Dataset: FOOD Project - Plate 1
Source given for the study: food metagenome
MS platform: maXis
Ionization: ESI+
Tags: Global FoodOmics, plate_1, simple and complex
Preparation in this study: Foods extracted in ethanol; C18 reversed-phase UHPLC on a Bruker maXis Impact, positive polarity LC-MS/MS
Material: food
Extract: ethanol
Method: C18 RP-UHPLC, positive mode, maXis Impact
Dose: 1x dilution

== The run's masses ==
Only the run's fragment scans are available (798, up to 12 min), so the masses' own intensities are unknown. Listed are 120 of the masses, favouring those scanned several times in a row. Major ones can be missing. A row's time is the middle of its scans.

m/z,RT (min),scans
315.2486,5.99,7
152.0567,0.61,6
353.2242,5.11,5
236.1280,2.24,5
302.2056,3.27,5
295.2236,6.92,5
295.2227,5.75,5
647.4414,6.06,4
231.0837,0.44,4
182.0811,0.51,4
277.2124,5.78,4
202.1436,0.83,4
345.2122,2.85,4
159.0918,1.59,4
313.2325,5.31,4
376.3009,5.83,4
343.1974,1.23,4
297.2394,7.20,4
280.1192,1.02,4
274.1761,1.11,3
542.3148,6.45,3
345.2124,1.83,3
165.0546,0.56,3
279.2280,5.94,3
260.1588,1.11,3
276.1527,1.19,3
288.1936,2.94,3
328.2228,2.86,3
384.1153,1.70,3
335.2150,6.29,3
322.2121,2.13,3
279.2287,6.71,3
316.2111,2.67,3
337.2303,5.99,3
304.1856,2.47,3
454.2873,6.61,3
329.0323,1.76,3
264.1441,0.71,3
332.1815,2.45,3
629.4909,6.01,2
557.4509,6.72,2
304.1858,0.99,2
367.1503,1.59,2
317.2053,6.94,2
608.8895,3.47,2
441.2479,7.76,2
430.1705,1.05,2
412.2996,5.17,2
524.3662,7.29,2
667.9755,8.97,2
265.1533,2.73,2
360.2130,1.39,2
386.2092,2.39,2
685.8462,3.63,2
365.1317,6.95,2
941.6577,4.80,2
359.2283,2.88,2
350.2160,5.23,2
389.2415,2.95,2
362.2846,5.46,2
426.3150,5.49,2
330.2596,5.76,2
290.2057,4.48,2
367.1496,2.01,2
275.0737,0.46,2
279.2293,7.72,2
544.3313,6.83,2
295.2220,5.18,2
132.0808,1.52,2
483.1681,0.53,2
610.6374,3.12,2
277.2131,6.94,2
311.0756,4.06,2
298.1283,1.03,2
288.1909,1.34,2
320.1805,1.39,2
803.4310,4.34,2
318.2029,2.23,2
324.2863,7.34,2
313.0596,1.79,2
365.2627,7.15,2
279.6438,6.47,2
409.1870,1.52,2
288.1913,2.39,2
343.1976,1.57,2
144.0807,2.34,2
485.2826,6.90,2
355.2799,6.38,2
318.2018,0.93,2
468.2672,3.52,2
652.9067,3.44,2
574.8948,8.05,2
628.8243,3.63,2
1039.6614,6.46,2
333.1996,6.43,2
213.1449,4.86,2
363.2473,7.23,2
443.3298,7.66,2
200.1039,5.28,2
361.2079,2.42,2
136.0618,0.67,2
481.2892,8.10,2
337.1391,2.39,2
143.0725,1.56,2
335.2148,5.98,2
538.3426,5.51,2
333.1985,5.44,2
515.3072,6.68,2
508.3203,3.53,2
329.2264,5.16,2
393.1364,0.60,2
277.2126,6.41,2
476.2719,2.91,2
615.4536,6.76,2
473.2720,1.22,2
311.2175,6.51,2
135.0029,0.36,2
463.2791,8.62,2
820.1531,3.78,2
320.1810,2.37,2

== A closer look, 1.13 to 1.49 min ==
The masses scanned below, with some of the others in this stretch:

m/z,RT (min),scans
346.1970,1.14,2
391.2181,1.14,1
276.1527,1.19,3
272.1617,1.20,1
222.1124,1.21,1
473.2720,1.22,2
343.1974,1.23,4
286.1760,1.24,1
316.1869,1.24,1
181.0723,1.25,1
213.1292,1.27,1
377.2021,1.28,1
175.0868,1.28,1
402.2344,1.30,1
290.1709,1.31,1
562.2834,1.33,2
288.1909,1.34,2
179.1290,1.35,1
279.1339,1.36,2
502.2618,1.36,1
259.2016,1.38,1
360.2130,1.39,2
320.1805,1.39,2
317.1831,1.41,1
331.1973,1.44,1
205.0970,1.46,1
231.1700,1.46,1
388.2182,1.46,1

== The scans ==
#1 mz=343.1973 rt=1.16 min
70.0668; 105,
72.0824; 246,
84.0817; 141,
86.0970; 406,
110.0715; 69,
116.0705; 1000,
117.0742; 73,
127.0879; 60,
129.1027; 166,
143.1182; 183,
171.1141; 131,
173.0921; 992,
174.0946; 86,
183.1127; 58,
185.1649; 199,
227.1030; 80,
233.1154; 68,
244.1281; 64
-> Likely formula C15H26N4O5 ([M+H]+, ion C15H27N4O5+).
Peak assignments:
  84.0817: C5H10N+
  86.0970: C5H12N+
  110.0715: C5H8N3+
  116.0705: C5H10NO2+
  143.1182: C7H15N2O+
  171.1141: C8H15N2O2+
  173.0921: C7H13N2O3+
  183.1127: C9H15N2O2+
  185.1649: C10H21N2O+
  227.1030: C10H15N2O4+
  244.1281: C10H18N3O4+ (C5H9NO lost)

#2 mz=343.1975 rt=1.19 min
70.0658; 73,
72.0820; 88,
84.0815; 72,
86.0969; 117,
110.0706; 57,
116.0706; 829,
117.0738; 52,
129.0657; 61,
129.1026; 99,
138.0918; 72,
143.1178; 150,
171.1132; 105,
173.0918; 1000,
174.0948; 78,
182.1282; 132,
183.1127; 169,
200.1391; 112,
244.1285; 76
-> Best ion formula, uncertain: C15H27N4O5+.
Peak assignments:
  70.0658: C4H8N+
  84.0815: C5H10N+
  86.0969: C5H12N+
  110.0706: C5H8N3+
  116.0706: C5H10NO2+
  129.0657: C5H9N2O2+
  138.0918: C8H12NO+
  143.1178: C7H15N2O+
  171.1132: C8H15N2O2+
  173.0918: C7H13N2O3+
  182.1282: C9H16N3O+
  183.1127: C9H15N2O2+
  200.1391: C9H18N3O2+
  244.1285: C10H18N3O4+ (C5H9NO lost)

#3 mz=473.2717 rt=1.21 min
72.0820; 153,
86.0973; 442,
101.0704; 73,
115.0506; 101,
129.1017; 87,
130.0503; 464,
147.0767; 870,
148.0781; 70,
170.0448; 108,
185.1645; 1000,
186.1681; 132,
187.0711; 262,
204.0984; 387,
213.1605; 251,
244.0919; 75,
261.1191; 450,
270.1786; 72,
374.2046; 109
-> Likely formula C20H36N6O7 ([M+H]+, ion C20H37N6O7+). Likely class: Polypeptides.
Peak assignments:
  86.0973: C5H12N+
  101.0704: C4H9N2O+
  115.0506: C4H7N2O2+
  130.0503: C5H8NO3+
  147.0767: C5H11N2O3+
  170.0448: C7H8NO4+
  185.1645: C10H21N2O+
  187.0711: C7H11N2O4+
  204.0984: C7H14N3O4+
  213.1605: C11H21N2O2+
  244.0919: C9H14N3O5+
  261.1191: C9H17N4O5+
  270.1786: C8H24N5O5+
  374.2046: C15H28N5O6+ (C5H9NO lost)
Ranked candidates for C20H36N6O7 [M+H]+:
  CC(C)CC(NC(=O)C(N)C(C)C)C(=O)NCC(=O)NCC(=O)NC(CCC(N)=O)C(=O)O (in silico) (0.11)
  CCC(C)C(NC(=O)C(N)C(C)C)C(=O)NCC(=O)NCC(=O)NC(CCC(N)=O)C(=O)O (in silico) (0.04)
  other (0.85)

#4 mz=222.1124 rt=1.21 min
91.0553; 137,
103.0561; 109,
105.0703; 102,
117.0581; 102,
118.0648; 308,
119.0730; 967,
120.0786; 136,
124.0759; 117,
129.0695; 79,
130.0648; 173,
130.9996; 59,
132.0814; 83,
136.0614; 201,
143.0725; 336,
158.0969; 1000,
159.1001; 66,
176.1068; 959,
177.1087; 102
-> Tentatively 2-(2-oxopropylamino)-3-phenylpropanoic acid, CC(=O)CNC(Cc1ccccc1)C(=O)O (C12H15NO3, [M+H]+). Likely class: Carboxylic acids and derivatives.
Peak assignments:
  91.0553: C7H7+
  105.0703: C8H9+
  117.0581: C8H7N+•
  118.0648: C8H8N+
  119.0730: C8H9N+•
  124.0759: C7H10NO+ (C5H6O2 lost)
  129.0695: C10H9+ (C2H7NO3 lost)
  130.0648: C9H8N+ (C3H8O3 lost)
  132.0814: C9H10N+ (C3H6O3 lost)
  143.0725: C10H9N+•
  158.0969: C11H12N+ (CH2O2 + H2O lost)
  176.1068: C11H14NO+ (CH2O2 lost)
Ranked candidates for C12H15NO3 [M+H]+:
  2-(2-oxopropylamino)-3-phenylpropanoic acid, CC(=O)CNC(Cc1ccccc1)C(=O)O (0.62)
  other (0.38)

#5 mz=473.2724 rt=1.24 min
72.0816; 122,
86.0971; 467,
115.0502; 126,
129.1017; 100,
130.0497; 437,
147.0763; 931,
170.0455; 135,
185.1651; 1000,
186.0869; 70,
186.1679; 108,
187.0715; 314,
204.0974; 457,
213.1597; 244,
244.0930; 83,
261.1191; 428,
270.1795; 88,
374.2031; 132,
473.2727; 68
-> Likely formula C20H36N6O7 ([M+H]+, ion C20H37N6O7+). Likely class: Polypeptides.
Peak assignments:
  72.0816: C4H10N+
  86.0971: C5H12N+
  115.0502: C4H7N2O2+
  130.0497: C5H8NO3+
  147.0763: C5H11N2O3+
  185.1651: C10H21N2O+
  186.0869: C7H12N3O3+
  204.0974: C7H14N3O4+
  213.1597: C11H21N2O2+
  244.0930: C9H14N3O5+
  261.1191: C9H17N4O5+
  374.2031: C15H28N5O6+ (C5H9NO lost)
  473.2727: C20H37N6O7+ (precursor)
Ranked candidates for C20H36N6O7 [M+H]+:
  CC(C)CC(NC(=O)C(N)C(C)C)C(=O)NCC(=O)NCC(=O)NC(CCC(N)=O)C(=O)O (in silico) (0.11)
  CCC(C)C(NC(=O)C(N)C(C)C)C(=O)NCC(=O)NCC(=O)NC(CCC(N)=O)C(=O)O (in silico) (0.04)
  other (0.85)

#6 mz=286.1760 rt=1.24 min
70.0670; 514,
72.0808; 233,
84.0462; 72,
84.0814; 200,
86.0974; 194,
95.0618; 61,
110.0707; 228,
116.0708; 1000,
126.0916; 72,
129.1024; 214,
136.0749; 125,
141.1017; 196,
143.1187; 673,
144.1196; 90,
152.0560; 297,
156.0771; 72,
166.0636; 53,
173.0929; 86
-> Likely formula C13H23N3O4 ([M+H]+, ion C13H24N3O4+).
Peak assignments:
  72.0808: C4H10N+
  84.0814: C5H10N+
  86.0974: C5H12N+
  110.0707: C5H8N3+
  116.0708: C5H10NO2+
  126.0916: C7H12NO+
  136.0749: C8H10NO+
  141.1017: C7H13N2O+
  143.1187: C7H15N2O+
  156.0771: C6H10N3O2+
  173.0929: C7H13N2O3+
Ranked candidates for C13H23N3O4 [M+H]+:
  Ala-Val-Pro, CC(N)C(=O)NC(C(=O)N1CCCC1C(=O)O)C(C)C (0.06)
  CC(C)CC(N)C(=O)NCC(=O)N1CCCC1C(=O)O (0.05)
  other (0.89)

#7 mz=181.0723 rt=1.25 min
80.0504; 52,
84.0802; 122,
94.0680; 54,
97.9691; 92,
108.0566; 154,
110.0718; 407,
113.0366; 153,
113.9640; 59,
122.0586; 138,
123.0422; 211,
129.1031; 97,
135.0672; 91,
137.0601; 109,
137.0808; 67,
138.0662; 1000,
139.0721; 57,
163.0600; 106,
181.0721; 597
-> [M+H]+ of C7H8N4O2, probably Theobromine, Cn1cnc2c1c(=O)[nH]c(=O)n2C. Likely class: Imidazopyrimidines.
Peak assignments:
  80.0504: C5H6N+
  108.0566: C5H6N3+ (C2H3NO2 lost)
  110.0718: C5H8N3+ (C2HNO2 lost)
  122.0586: C5H6N4+•
  123.0422: C5H5N3O+•
  135.0672: C6H7N4+ (CH2O2 lost)
  138.0662: C6H8N3O+ (HNCO lost)
  181.0721: C7H9N4O2+ (precursor)
Ranked candidates for C7H8N4O2 [M+H]+:
  Theobromine, Cn1cnc2c1c(=O)[nH]c(=O)n2C (0.86)
  other (0.14)

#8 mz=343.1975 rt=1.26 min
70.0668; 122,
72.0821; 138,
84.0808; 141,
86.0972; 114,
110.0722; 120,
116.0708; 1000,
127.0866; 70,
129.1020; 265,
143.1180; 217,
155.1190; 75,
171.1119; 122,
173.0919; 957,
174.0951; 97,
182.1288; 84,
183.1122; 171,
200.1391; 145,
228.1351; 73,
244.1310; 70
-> Likely formula C15H26N4O5 ([M+H]+, ion C15H27N4O5+). Likely class: Polypeptides.
Peak assignments:
  84.0808: C5H10N+
  86.0972: C5H12N+
  110.0722: C5H8N3+
  116.0708: C5H10NO2+
  127.0866: C6H11N2O+
  143.1180: C7H15N2O+
  155.1190: C8H15N2O+
  171.1119: C8H15N2O2+
  173.0919: C7H13N2O3+
  182.1288: C9H16N3O+
  183.1122: C9H15N2O2+
  200.1391: C9H18N3O2+
  228.1351: C10H18N3O3+
Ranked candidates for C15H26N4O5 [M+H]+:
  CC(NC(=O)C(N)C(C)C)C(=O)NCC(=O)N1CCCC1C(=O)O (in silico) (0.08)
  CC(N)C(=O)NC(C(=O)NCC(=O)N1CCCC1C(=O)O)C(C)C (0.04)
  other (0.88)

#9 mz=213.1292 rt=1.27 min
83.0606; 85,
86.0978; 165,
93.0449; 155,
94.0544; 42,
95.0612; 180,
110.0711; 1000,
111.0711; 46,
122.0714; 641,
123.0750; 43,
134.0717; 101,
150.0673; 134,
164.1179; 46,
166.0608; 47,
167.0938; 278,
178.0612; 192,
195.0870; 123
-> No confident formula. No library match.

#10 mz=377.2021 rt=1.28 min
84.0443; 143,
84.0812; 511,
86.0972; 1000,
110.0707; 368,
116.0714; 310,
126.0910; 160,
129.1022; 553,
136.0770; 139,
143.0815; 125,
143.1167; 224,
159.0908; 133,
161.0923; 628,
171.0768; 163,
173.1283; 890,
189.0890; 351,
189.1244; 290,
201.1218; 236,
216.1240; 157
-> Fragments with one fitting formula: 116.0714 C5H10NO2+, 86.0972 C5H12N+, 84.0812 C5H10N+, 84.0443 C4H6NO+. Often a marker: 86.0972 (leucine or isoleucine immonium), 84.0812 (lysine or pipecolate immonium); isomers are possible. Candidate ion formulas, none certain: C15H29N4O7+, score 0.08. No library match.

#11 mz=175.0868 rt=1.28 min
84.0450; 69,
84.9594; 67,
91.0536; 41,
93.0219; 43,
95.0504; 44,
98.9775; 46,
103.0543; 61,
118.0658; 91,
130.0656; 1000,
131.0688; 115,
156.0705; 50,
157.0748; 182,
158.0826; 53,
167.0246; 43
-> Best ion formula, uncertain: C10H11N2O+. This spectrum alone may not be enough to confirm it.
Peak assignments:
  84.0450: C4H6NO+ (C6H5N lost)
  91.0536: C7H7+ (C3H4N2O lost)
  103.0543: C8H7+ (C2H4N2O lost)
  118.0658: C8H8N+ (C2H3NO lost)
  130.0656: C9H8N+ (CH3NO lost)

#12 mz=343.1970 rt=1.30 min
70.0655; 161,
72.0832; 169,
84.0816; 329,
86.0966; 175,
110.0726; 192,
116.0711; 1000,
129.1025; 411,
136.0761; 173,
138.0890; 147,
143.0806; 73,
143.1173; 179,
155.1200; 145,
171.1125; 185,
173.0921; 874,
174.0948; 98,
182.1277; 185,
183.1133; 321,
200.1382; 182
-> Likely formula C15H26N4O5 ([M+H]+, ion C15H27N4O5+).
Peak assignments:
  70.0655: C4H8N+
  84.0816: C5H10N+
  86.0966: C5H12N+
  116.0711: C5H10NO2+
  136.0761: C8H10NO+
  138.0890: C6H10N4+•
  143.0806: C6H11N2O2+
  143.1173: C7H15N2O+
  171.1125: C8H15N2O2+
  173.0921: C7H13N2O3+
  182.1277: C9H16N3O+
  183.1133: C9H15N2O2+
  200.1382: C9H18N3O2+

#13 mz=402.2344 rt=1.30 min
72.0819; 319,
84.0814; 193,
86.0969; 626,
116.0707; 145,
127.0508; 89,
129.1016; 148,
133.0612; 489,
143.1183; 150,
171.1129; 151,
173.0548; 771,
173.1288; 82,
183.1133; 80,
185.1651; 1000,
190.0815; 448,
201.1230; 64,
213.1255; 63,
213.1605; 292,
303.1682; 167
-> Likely formula C17H31N5O6 ([M+H]+, ion C17H32N5O6+). Likely class: Polypeptides.
Peak assignments:
  72.0819: C4H10N+
  84.0814: C5H10N+
  86.0969: C5H12N+
  116.0707: C5H10NO2+
  127.0508: C5H7N2O2+
  133.0612: C4H9N2O3+
  143.1183: C7H15N2O+
  171.1129: C8H15N2O2+
  173.0548: C6H9N2O4+
  173.1288: C8H17N2O2+
  183.1133: C9H15N2O2+
  185.1651: C10H21N2O+
  190.0815: C6H12N3O4+
  201.1230: C9H17N2O3+
  213.1605: C11H21N2O2+

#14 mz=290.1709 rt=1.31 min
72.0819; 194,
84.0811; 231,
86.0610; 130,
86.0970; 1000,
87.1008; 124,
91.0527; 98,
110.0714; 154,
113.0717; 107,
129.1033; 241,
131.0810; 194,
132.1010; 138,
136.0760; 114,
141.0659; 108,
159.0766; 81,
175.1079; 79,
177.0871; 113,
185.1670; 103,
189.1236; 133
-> Likely formula C12H23N3O5 ([M+H]+, ion C12H24N3O5+).
Peak assignments:
  72.0819: C4H10N+
  84.0811: C5H10N+
  86.0610: C4H8NO+
  86.0970: C5H12N+
  110.0714: C5H8N3+
  113.0717: C5H9N2O+
  131.0810: C5H11N2O2+
  132.1010: C6H14NO2+
  136.0760: C8H10NO+
  141.0659: C6H9N2O2+
  159.0766: C6H11N2O3+
  175.1079: C7H15N2O3+
  177.0871: C6H13N2O4+
  189.1236: C8H17N2O3+
Ranked candidates for C12H23N3O5 [M+H]+:
  Gly-Thr-Leu, CC(C)CC(NC(=O)C(NC(=O)CN)C(C)O)C(=O)O (0.06)
  Thr-Gly-Ile, CCC(C)C(NC(=O)CNC(=O)C(N)C(C)O)C(=O)O (0.05)
  Thr-Gly-Leu, CC(C)CC(NC(=O)CNC(=O)C(N)C(C)O)C(=O)O (0.04)
  Gly-Thr-Ile, CCC(C)C(NC(=O)C(NC(=O)CN)C(C)O)C(=O)O (0.03)
  other (0.82)

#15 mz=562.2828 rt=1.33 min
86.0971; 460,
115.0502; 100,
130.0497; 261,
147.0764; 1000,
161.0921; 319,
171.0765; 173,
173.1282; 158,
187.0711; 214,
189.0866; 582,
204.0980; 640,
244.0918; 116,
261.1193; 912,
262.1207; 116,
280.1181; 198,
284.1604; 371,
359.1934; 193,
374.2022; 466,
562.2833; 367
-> Likely formula C22H39N7O10 ([M+H]+, ion C22H40N7O10+). Likely class: Polypeptides.
Peak assignments:
  86.0971: C5H12N+
  115.0502: C4H7N2O2+
  130.0497: C5H8NO3+
  147.0764: C5H11N2O3+
  161.0921: C6H13N2O3+
  171.0765: C7H11N2O3+
  173.1282: C8H17N2O2+
  187.0711: C7H11N2O4+
  189.0866: C7H13N2O4+
  244.0918: C9H14N3O5+
  261.1193: C9H17N4O5+
  562.2833: C22H40N7O10+ (precursor)

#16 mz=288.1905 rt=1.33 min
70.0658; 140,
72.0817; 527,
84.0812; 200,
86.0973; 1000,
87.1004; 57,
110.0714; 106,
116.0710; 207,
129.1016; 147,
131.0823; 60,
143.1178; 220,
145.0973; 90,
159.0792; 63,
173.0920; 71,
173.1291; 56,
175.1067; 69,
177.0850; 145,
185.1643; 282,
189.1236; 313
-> Likely formula C13H25N3O4 ([M+H]+, ion C13H26N3O4+). Likely class: Polypeptides.
Peak assignments:
  70.0658: C4H8N+
  72.0817: C4H10N+
  84.0812: C5H10N+
  86.0973: C5H12N+
  110.0714: C5H8N3+
  116.0710: C5H10NO2+
  131.0823: C5H11N2O2+
  143.1178: C7H15N2O+
  145.0973: C6H13N2O2+
  173.0920: C7H13N2O3+
  173.1291: C8H17N2O2+
  175.1067: C7H15N2O3+
  185.1643: C10H21N2O+
  189.1236: C8H17N2O3+ (C5H9NO lost)

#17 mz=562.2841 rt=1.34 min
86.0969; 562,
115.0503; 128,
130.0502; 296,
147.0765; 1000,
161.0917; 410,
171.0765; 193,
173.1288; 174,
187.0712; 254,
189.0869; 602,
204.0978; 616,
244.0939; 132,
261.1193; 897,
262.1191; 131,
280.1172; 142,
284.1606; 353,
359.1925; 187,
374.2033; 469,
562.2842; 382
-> Likely formula C22H39N7O10 ([M+H]+, ion C22H40N7O10+). Likely class: Polypeptides.
Peak assignments:
  86.0969: C5H12N+
  115.0503: C4H7N2O2+
  130.0502: C5H8NO3+
  147.0765: C5H11N2O3+
  161.0917: C6H13N2O3+
  171.0765: C7H11N2O3+
  173.1288: C8H17N2O2+
  187.0712: C7H11N2O4+
  261.1193: C9H17N4O5+
  262.1191: C13H16N3O3+
  562.2842: C22H40N7O10+ (precursor)

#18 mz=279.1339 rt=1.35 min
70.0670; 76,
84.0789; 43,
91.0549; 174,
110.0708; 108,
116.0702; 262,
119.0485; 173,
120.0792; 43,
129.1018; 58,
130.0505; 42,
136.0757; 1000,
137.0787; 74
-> [M+H]+ of C14H18N2O4. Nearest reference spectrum tyrosyl-proline, NC(Cc1ccc(O)cc1)C(=O)N1CCCC1C(=O)O; the fit is partial, so an isomer is as likely.
Peak assignments:
  91.0549: C7H7+
  116.0702: C5H10NO2+
  119.0485: C8H7O+
  136.0757: C8H10NO+

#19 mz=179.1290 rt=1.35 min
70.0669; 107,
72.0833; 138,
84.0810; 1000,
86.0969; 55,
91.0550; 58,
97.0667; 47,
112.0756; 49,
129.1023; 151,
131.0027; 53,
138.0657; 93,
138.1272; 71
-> Fragments with one fitting formula: 86.0969 C5H12N+, 84.0810 C5H10N+. Often a marker: 84.0810 (lysine or pipecolate immonium); isomers are possible. No confident formula. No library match.

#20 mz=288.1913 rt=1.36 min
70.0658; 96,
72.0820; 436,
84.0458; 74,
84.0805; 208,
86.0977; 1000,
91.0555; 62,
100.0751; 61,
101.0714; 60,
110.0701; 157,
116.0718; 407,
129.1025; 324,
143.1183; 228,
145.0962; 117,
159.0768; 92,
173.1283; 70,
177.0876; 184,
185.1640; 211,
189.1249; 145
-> Likely formula C13H25N3O4 ([M+H]+, ion C13H26N3O4+).
Peak assignments:
  70.0658: C4H8N+
  84.0805: C5H10N+
  86.0977: C5H12N+
  100.0751: C5H10NO+
  101.0714: C4H9N2O+
  110.0701: C5H8N3+
  116.0718: C5H10NO2+
  143.1183: C7H15N2O+
  145.0962: C6H13N2O2+
  159.0768: C6H11N2O3+
  173.1283: C8H17N2O2+
  177.0876: C6H13N2O4+
  185.1640: C10H21N2O+
  189.1249: C11H15N3+•
Ranked candidates for C13H25N3O4 [M+H]+:
  Gly-Ile-Val, CCC(C)C(NC(=O)CN)C(=O)NC(C(=O)O)C(C)C (0.21)
  Val-Gly-Ile, CCC(C)C(NC(=O)CNC(=O)C(N)C(C)C)C(=O)O (0.06)
  Gly-Leu-Val, CC(C)CC(NC(=O)CN)C(=O)NC(C(=O)O)C(C)C (0.06)
  other (0.67)

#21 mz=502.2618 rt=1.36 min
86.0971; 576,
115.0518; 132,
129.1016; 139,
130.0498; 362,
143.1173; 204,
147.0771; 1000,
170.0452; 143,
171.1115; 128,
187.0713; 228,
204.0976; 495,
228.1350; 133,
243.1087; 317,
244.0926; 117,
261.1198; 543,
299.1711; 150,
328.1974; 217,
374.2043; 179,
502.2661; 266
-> Fragments with one fitting formula: 130.0498 C5H8NO3+, 86.0971 C5H12N+. Often a marker: 86.0971 (leucine or isoleucine immonium); isomers are possible. No confident formula. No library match.

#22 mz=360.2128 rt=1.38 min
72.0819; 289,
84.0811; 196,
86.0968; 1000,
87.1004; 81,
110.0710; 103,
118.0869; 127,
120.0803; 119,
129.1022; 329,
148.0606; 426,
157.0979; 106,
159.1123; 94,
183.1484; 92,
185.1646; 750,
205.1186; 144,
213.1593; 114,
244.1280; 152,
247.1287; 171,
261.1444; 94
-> Likely formula C16H29N3O6 ([M+H]+, ion C16H30N3O6+).
Peak assignments:
  72.0819: C4H10N+
  84.0811: C5H10N+
  86.0968: C5H12N+
  110.0710: C5H8N3+
  118.0869: C5H12NO2+
  120.0803: C8H10N+
  148.0606: C5H10NO4+
  157.0979: C7H13N2O2+
  159.1123: C7H15N2O2+
  183.1484: C10H19N2O+
  185.1646: C10H21N2O+
  205.1186: C8H17N2O4+
  213.1593: C11H21N2O2+
  244.1280: C10H18N3O4+
  247.1287: C10H19N2O5+
  261.1444: C11H21N2O5+ (C5H9NO lost)
Ranked candidates for C16H29N3O6 [M+H]+:
  Val-Ile-Glu, CCC(C)C(NC(=O)C(N)C(C)C)C(=O)NC(CCC(=O)O)C(=O)O (0.06)
  Leu-Val-Glu, CC(C)CC(N)C(=O)NC(C(=O)NC(CCC(=O)O)C(=O)O)C(C)C (0.04)
  Ile-Val-Glu, CCC(C)C(N)C(=O)NC(C(=O)NC(CCC(=O)O)C(=O)O)C(C)C (0.04)
  other (0.86)

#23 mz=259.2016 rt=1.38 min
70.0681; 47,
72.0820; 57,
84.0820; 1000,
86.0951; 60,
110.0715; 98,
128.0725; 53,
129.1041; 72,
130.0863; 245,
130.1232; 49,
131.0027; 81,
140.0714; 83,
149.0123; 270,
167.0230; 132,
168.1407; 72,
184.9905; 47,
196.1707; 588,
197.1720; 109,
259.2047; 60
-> Likely formula C13H26N2O3 ([M+H]+, ion C13H27N2O3+).

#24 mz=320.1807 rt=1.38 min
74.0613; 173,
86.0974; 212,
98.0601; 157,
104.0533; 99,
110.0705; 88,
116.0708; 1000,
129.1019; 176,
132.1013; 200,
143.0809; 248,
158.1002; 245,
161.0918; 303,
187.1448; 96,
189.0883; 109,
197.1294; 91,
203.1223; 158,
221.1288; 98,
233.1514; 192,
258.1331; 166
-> Likely formula C13H25N3O6 ([M+H]+, ion C13H26N3O6+).
Peak assignments:
  86.0974: C5H12N+
  98.0601: C5H8NO+
  110.0705: C5H8N3+
  116.0708: C5H10NO2+
  132.1013: C6H14NO2+
  143.0809: C6H11N2O2+
  161.0918: C6H13N2O3+
  187.1448: C9H19N2O2+
  189.0883: C7H13N2O4+
  197.1294: C10H17N2O2+
  221.1288: C12H17N2O2+
  258.1331: C12H20NO5+ (CH6N2O lost)
Ranked candidates for C13H25N3O6 [M+H]+:
  Ser-Thr-Ile, CCC(C)C(NC(=O)C(NC(=O)C(N)CO)C(C)O)C(=O)O (0.10)
  Ser-Thr-Leu, CC(C)CC(NC(=O)C(NC(=O)C(N)CO)C(C)O)C(=O)O (0.10)
  other (0.80)

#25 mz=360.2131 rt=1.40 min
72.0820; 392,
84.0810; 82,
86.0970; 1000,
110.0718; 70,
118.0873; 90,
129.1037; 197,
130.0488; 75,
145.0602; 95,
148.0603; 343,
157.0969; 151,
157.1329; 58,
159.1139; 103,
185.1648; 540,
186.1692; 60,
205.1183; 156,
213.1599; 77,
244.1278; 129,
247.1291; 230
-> Tentatively Leu-Val-Glu, CC(C)CC(N)C(=O)NC(C(=O)NC(CCC(=O)O)C(=O)O)C(C)C or a related isomer (C16H29N3O6, [M+H]+).
Peak assignments:
  72.0820: C4H10N+
  84.0810: C5H10N+
  86.0970: C5H12N+
  110.0718: C5H8N3+
  118.0873: C5H12NO2+
  130.0488: C5H8NO3+
  145.0602: C5H9N2O3+
  148.0603: C5H10NO4+
  157.0969: C7H13N2O2+
  157.1329: C8H17N2O+
  159.1139: C7H15N2O2+
  185.1648: C10H21N2O+
  205.1183: C8H17N2O4+
  213.1599: C11H21N2O2+
  244.1278: C10H18N3O4+
  247.1291: C10H19N2O5+
Ranked candidates for C16H29N3O6 [M+H]+:
  Leu-Val-Glu, CC(C)CC(N)C(=O)NC(C(=O)NC(CCC(=O)O)C(=O)O)C(C)C (0.08)
  Ile-Val-Glu, CCC(C)C(N)C(=O)NC(C(=O)NC(CCC(=O)O)C(=O)O)C(C)C (0.06)
  other (0.86)

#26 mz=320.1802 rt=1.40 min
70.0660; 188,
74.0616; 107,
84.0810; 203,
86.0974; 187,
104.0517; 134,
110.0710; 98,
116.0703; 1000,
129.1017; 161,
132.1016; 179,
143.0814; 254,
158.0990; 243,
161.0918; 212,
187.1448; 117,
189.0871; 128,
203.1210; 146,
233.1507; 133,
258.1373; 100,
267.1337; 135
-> Likely formula C13H25N3O6 ([M+H]+, ion C13H26N3O6+).
Peak assignments:
  70.0660: C4H8N+
  84.0810: C5H10N+
  86.0974: C5H12N+
  110.0710: C5H8N3+
  116.0703: C5H10NO2+
  132.1016: C6H14NO2+
  143.0814: C6H11N2O2+
  161.0918: C6H13N2O3+
  187.1448: C9H19N2O2+
  189.0871: C7H13N2O4+
  233.1507: C10H21N2O4+ (C3H5NO2 lost)
  267.1337: C13H19N2O4+ (2 H2O + NH3 lost)
Ranked candidates for C13H25N3O6 [M+H]+:
  Ser-Thr-Ile, CCC(C)C(NC(=O)C(NC(=O)C(N)CO)C(C)O)C(=O)O (0.14)
  Ser-Thr-Leu, CC(C)CC(NC(=O)C(NC(=O)C(N)CO)C(C)O)C(=O)O (0.10)
  other (0.76)

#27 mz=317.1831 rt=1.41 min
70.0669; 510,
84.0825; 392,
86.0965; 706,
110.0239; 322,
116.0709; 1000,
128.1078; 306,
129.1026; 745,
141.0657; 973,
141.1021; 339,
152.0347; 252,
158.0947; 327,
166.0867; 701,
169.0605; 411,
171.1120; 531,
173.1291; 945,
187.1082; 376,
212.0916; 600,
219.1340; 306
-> Likely formula C13H24N4O5 ([M+H]+, ion C13H25N4O5+).
Peak assignments:
  86.0965: C5H12N+
  110.0239: C5H4NO2+
  116.0709: C5H10NO2+
  128.1078: C7H14NO+
  141.0657: C6H9N2O2+
  141.1021: C7H13N2O+
  152.0347: C7H6NO3+
  166.0867: C9H12NO2+
  169.0605: C7H9N2O3+
  171.1120: C8H15N2O2+
  173.1291: C8H17N2O2+
  187.1082: C8H15N2O3+
  212.0916: C10H14NO4+
  219.1340: C9H19N2O4+ (C4H6N2O lost)
Ranked candidates for C13H24N4O5 [M+H]+:
  Ala-Asn-Ile, CCC(C)C(NC(=O)C(CC(N)=O)NC(=O)C(C)N)C(=O)O (0.10)
  Ala-Asn-Leu, CC(C)CC(NC(=O)C(CC(N)=O)NC(=O)C(C)N)C(=O)O (0.04)
  other (0.86)

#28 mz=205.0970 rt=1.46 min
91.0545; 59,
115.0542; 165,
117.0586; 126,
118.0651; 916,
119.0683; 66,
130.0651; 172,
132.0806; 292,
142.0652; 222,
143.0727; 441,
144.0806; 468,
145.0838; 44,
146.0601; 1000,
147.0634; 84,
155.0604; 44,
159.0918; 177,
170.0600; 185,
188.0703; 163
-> [M+H]+ of Tryptophan (C11H12N2O2); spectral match. NC(Cc1c[nH]c2ccccc12)C(=O)O.
Peak assignments:
  91.0545: C7H7+
  115.0542: C9H7+ (C2H6N2O2 lost)
  118.0651: C8H8N+ (*c1c[nH]c2ccccc12)
  130.0651: C9H8N+ indolylmethyl (quinolinium)
  132.0806: C9H10N+ (*Cc1c[nH]c2ccccc12)
  142.0652: C10H8N+ (CH5NO2 lost)
  143.0727: C10H9N+•
  144.0806: C10H10N+ (CH3NO2 lost)
  146.0601: C9H8NO+ (C2H5NO lost)
  159.0918: C10H11N2+ tryptophan immonium
  170.0600: C11H8NO+ (H2O + NH3 lost)
  188.0703: C11H10NO2+ (NH3 lost)

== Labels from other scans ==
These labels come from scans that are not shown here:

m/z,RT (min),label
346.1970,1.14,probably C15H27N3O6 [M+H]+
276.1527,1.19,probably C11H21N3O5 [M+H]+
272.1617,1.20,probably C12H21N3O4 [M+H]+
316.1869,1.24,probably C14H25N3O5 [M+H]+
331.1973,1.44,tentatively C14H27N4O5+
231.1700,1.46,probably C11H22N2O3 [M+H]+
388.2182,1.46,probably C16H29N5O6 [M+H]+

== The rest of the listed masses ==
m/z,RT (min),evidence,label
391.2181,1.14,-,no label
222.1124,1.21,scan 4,"tentatively 2-(2-oxopropylamino)-3-phenylpropanoic acid, C12H15NO3 [M+H]+"
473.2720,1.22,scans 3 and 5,probably C20H36N6O7 [M+H]+
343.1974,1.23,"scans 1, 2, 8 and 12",probably C15H26N4O5 [M+H]+
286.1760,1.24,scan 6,probably C13H23N3O4 [M+H]+
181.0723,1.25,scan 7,"likely Theobromine, C7H8N4O2 [M+H]+"
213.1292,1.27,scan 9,no label
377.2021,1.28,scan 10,no label
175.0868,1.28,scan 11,tentatively C10H11N2O+
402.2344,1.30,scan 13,probably C17H31N5O6 [M+H]+
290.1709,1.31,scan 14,probably C12H23N3O5 [M+H]+
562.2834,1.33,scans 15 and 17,probably C22H39N7O10 [M+H]+
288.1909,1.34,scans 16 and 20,probably C13H25N3O4 [M+H]+
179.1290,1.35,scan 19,no label
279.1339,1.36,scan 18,"tentatively tyrosyl-proline or an isomer, C14H18N2O4 [M+H]+"
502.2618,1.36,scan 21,no label
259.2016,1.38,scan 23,probably C13H26N2O3 [M+H]+
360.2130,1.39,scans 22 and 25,"tentatively Leu-Val-Glu or an isomer, C16H29N3O6 [M+H]+"
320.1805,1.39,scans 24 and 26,probably C13H25N3O6 [M+H]+
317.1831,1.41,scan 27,probably C13H24N4O5 [M+H]+
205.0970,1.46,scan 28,"putatively Tryptophan, C11H12N2O2 [M+H]+"